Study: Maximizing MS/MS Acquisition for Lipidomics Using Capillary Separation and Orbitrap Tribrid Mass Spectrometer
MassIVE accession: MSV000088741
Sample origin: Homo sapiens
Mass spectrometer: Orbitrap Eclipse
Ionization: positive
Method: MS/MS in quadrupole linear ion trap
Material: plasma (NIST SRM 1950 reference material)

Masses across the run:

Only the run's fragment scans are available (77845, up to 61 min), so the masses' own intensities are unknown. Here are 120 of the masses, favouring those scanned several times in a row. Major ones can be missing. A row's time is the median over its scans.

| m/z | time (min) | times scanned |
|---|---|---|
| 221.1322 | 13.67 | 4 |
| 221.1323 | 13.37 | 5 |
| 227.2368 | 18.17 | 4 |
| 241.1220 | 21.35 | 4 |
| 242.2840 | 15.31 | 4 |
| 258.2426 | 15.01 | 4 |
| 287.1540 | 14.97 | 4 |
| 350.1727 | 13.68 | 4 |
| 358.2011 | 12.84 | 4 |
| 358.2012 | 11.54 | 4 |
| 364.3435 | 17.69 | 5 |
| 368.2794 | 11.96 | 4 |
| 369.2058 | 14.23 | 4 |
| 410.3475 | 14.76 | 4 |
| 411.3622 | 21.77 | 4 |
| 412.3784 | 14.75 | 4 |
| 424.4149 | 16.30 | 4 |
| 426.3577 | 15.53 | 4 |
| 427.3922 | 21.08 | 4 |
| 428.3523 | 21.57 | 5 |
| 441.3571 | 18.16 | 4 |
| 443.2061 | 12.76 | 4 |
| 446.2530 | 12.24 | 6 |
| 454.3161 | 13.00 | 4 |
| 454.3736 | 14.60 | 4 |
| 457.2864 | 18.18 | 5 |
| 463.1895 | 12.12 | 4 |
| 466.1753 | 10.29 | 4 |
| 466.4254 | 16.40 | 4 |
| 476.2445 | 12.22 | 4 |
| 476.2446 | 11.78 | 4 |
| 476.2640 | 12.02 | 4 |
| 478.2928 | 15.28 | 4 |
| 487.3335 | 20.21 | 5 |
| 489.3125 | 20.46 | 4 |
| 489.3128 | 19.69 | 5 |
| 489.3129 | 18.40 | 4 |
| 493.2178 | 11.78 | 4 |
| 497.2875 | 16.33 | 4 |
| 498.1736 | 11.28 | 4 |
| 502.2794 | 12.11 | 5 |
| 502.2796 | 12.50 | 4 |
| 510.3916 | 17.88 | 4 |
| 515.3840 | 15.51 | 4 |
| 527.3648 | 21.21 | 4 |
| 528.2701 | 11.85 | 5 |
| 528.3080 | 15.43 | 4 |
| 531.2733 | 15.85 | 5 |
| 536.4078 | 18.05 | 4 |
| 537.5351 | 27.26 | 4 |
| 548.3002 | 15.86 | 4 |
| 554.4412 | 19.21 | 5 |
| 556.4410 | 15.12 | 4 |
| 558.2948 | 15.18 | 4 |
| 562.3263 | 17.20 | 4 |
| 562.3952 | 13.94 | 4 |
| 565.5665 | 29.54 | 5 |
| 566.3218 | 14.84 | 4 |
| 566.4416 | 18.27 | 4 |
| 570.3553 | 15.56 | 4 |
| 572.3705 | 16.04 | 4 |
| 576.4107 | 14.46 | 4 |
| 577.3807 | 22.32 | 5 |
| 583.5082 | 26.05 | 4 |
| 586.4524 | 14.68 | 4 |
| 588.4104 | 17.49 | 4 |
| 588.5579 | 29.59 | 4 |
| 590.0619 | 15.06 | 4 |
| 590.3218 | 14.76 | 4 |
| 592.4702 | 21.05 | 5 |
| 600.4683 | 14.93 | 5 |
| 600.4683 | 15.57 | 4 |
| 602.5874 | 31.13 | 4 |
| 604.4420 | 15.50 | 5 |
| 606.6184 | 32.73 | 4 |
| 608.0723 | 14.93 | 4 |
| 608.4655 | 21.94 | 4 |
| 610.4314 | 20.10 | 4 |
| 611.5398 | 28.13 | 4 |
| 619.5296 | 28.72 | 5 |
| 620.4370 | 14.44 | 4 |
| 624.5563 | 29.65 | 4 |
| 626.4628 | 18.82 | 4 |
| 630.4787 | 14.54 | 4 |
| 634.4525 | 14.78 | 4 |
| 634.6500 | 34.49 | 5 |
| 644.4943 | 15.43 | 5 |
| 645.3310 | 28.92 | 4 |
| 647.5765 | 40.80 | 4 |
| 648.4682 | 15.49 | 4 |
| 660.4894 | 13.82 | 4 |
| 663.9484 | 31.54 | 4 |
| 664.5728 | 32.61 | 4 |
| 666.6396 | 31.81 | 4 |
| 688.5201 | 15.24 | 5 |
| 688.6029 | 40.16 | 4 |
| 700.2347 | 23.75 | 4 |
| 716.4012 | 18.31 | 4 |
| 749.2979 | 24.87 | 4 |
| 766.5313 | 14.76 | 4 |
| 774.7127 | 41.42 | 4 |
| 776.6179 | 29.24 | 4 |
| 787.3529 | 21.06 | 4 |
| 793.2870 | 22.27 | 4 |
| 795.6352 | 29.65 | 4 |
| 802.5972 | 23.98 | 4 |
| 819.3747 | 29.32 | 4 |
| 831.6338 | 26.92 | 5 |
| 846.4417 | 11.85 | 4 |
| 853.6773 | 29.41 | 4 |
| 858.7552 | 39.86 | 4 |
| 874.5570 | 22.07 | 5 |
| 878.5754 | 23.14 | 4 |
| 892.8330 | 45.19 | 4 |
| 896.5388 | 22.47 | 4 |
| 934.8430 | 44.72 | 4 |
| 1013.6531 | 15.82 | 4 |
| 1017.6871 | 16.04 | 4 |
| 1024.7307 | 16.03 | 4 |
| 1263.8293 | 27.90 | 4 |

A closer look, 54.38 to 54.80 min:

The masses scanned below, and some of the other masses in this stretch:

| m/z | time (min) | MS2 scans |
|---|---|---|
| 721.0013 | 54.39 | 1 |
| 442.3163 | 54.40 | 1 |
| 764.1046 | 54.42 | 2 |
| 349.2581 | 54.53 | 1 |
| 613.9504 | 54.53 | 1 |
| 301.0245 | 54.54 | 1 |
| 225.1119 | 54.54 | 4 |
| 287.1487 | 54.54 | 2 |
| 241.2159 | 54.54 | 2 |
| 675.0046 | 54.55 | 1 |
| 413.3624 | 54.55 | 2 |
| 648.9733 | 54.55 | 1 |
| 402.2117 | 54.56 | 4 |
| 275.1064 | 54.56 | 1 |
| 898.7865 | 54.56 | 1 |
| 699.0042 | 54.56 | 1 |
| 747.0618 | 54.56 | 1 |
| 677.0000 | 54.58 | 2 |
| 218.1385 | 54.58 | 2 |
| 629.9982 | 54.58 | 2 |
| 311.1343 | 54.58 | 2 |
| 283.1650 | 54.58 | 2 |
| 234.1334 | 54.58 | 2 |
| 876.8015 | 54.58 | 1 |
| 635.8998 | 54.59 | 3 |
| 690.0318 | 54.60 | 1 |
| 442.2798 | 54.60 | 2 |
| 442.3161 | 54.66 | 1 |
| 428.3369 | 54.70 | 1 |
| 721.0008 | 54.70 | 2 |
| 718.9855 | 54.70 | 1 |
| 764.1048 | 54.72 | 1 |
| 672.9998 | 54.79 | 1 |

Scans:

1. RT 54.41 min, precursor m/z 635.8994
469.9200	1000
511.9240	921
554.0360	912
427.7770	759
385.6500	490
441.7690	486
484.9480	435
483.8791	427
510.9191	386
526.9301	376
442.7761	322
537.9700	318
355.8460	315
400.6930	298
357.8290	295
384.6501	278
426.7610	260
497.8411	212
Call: Likely inorganic or metal-containing ion.

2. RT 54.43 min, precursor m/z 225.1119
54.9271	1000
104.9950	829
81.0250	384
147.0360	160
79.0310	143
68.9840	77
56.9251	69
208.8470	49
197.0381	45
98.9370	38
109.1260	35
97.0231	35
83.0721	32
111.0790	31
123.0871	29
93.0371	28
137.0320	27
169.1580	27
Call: The ion is C12H17O4+. A better scan would help confirm this.

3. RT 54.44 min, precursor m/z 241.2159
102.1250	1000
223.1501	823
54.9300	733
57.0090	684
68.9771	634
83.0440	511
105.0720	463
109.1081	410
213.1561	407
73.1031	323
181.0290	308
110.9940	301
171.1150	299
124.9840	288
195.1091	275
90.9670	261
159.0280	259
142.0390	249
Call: Unassigned.

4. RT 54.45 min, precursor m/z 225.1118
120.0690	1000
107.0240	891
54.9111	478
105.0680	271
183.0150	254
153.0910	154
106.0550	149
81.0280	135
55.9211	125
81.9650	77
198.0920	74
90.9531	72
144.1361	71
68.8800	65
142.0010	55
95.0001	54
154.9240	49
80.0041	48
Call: The ion is C12H17O4+. A better scan would help confirm this. Much of the strong signal is not assigned to this ion.

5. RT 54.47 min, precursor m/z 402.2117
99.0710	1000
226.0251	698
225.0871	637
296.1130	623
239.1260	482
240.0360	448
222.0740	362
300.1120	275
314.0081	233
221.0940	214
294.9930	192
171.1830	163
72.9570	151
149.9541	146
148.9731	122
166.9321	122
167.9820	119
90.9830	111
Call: Likely siloxane background ion. A better scan would help confirm this.

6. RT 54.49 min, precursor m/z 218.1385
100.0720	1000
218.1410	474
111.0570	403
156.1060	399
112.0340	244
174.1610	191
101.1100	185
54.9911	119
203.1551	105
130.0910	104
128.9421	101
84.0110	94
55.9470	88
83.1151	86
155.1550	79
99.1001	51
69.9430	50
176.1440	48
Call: Tentative composition C10H20NO4+. Much of the strong signal is not assigned to this ion.

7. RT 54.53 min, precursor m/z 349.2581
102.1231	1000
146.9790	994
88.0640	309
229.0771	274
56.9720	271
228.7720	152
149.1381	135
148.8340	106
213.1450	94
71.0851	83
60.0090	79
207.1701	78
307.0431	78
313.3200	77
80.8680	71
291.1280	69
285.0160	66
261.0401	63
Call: Unassigned.

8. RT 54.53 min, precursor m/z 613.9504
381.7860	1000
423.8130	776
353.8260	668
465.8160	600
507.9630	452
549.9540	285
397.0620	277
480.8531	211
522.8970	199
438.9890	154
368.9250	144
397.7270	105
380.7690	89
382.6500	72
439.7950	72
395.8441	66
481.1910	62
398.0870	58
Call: Likely inorganic or metal-containing ion.

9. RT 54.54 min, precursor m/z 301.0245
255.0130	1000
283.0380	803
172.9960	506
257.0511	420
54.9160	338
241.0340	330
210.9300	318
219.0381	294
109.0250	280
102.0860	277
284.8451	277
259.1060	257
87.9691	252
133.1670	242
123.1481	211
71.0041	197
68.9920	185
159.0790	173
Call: Unassigned.

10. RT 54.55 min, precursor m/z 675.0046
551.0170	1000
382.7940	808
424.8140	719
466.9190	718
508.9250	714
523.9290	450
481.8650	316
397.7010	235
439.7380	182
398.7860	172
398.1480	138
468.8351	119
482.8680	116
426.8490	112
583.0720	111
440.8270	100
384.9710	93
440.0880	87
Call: Likely inorganic or metal-containing ion.

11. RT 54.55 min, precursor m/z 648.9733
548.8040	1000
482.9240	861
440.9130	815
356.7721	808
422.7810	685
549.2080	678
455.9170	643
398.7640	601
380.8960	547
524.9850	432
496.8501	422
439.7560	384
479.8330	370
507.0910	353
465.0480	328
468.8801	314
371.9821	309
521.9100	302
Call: Likely inorganic or metal-containing ion.

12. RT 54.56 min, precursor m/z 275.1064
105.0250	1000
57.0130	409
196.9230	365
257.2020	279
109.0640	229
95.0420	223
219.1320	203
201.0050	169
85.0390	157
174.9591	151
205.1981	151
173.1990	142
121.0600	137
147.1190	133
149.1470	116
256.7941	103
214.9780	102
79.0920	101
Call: Mass differences fit C6H12O6 to 95.0420.

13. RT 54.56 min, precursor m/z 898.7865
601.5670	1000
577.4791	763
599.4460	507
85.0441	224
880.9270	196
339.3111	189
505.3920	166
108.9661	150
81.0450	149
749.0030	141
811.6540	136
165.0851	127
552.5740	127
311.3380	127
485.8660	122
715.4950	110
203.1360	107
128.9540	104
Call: Tentative composition C57H104NO6+.

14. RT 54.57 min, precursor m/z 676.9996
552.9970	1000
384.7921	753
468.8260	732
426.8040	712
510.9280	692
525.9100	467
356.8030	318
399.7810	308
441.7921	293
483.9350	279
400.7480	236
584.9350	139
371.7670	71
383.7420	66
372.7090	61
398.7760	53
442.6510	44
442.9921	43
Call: Likely inorganic or metal-containing ion.

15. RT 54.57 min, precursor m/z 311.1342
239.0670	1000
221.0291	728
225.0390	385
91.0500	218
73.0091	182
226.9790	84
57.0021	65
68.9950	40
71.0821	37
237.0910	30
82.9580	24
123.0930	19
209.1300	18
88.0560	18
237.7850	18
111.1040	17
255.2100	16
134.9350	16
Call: Likely siloxane background ion. A better scan would help confirm this.

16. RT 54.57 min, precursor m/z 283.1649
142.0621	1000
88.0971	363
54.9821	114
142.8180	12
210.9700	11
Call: Tentative composition C14H23N2O4+. A better scan would help confirm this.
Ranked candidates for C7H11NO2 [2M+H]+:
  1-morpholin-4-ylprop-2-en-1-one, C=CC(=O)N1CCOCC1: 0.24
  not listed: 0.76

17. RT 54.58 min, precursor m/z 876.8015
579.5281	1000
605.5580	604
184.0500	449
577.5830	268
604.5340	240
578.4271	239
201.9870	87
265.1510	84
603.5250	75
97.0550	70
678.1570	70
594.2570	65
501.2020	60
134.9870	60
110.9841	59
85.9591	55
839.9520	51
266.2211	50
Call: Tentative composition C55H106NO6+. Much of the strong signal is not assigned to this ion.

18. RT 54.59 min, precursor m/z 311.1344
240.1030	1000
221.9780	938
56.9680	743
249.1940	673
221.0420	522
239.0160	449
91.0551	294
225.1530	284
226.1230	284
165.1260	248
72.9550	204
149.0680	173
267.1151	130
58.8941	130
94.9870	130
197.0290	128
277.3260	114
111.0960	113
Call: Likely siloxane background ion. A better scan would help confirm this.

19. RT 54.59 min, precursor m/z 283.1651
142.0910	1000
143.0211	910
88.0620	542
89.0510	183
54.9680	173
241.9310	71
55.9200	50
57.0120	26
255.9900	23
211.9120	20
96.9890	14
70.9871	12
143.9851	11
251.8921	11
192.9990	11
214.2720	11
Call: Tentative composition C14H23N2O4+. A better scan would help confirm this.
Ranked candidates for C7H11NO2 [2M+H]+:
  1-morpholin-4-ylprop-2-en-1-one, C=CC(=O)N1CCOCC1: 0.24
  not listed: 0.76
Peak formulas, by exact mass:
  143.0211: C5H5NO4+•

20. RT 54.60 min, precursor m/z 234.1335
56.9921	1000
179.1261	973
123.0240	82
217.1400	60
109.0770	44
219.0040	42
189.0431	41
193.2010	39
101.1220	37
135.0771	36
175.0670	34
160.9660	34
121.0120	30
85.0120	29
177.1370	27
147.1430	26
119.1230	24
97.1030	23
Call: Tentative composition C10H20NO5+. Much of the strong signal is not assigned to this ion.

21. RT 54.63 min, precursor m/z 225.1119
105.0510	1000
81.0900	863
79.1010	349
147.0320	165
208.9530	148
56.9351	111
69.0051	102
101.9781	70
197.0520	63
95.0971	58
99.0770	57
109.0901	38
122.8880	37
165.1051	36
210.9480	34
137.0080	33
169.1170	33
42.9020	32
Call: The ion is C12H17O4+. A better scan would help confirm this.

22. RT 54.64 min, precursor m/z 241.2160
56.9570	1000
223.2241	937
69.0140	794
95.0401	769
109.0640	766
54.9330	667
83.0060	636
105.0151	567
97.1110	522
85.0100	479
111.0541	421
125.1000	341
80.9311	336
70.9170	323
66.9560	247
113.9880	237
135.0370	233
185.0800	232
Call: Tentative composition C15H29O2+. A better scan would help confirm this. Much of the strong signal is not assigned to this ion.

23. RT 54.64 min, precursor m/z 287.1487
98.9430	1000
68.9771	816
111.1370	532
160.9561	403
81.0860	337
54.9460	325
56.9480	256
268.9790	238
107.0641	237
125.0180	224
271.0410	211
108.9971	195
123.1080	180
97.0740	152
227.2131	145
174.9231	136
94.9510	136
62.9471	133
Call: No annotation.

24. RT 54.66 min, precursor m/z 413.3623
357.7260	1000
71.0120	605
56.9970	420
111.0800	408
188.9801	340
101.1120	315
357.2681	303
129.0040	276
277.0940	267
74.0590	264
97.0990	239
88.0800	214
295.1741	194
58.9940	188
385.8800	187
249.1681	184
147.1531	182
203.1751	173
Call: Not annotated.

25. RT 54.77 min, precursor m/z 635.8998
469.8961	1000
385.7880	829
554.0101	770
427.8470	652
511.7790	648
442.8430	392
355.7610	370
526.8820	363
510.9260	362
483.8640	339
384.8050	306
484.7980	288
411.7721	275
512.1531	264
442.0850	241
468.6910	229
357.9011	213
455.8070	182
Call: Likely inorganic or metal-containing ion.

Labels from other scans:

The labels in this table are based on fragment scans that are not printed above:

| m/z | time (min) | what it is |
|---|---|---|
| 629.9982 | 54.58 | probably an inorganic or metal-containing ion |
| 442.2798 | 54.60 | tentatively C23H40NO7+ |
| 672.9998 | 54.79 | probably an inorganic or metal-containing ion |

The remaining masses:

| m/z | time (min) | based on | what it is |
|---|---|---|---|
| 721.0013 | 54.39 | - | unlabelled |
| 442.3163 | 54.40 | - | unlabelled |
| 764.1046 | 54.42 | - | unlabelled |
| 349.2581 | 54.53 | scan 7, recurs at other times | unlabelled (perhaps background, or a peak's tail) |
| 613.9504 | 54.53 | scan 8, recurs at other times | probably an inorganic or metal-containing ion (perhaps background, or a peak's tail) |
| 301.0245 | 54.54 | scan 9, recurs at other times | unlabelled (perhaps background, or a peak's tail) |
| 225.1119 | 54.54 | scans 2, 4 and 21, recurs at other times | probably C12H17O4+ (perhaps background, or a peak's tail) |
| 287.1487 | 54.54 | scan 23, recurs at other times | unlabelled (perhaps background, or a peak's tail) |
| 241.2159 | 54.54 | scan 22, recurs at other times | tentatively C15H29O2+ (the spectrum may be mixed) (perhaps background, or a peak's tail) |
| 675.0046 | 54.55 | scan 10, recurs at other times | probably an inorganic or metal-containing ion (perhaps background, or a peak's tail) |
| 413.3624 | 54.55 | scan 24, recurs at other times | unlabelled (perhaps background, or a peak's tail) |
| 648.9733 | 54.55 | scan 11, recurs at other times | probably an inorganic or metal-containing ion (perhaps background, or a peak's tail) |
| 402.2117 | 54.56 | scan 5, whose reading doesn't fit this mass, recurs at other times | unlabelled (perhaps background, or a peak's tail) |
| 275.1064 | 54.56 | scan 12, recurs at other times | unlabelled (perhaps background, or a peak's tail) |
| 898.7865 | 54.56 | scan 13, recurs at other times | tentatively C57H104NO6+ (perhaps background, or a peak's tail) |
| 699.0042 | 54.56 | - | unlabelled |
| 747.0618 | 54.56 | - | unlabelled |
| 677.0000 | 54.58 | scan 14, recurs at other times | probably an inorganic or metal-containing ion (perhaps background, or a peak's tail) |
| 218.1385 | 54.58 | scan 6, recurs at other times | tentatively C10H20NO4+ (the spectrum may be mixed) (perhaps background, or a peak's tail) |
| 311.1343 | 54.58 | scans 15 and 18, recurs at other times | probably a siloxane background ion (perhaps background, or a peak's tail) |
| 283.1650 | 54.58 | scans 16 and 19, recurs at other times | tentatively C14H23N2O4+ (perhaps background, or a peak's tail) |
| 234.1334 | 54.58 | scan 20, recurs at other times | tentatively C10H20NO5+ (the spectrum may be mixed) (perhaps background, or a peak's tail) |
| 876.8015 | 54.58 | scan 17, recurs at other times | tentatively C55H106NO6+ (the spectrum may be mixed) (perhaps background, or a peak's tail) |
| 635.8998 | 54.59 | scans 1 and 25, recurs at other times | probably an inorganic or metal-containing ion (perhaps background, or a peak's tail) |
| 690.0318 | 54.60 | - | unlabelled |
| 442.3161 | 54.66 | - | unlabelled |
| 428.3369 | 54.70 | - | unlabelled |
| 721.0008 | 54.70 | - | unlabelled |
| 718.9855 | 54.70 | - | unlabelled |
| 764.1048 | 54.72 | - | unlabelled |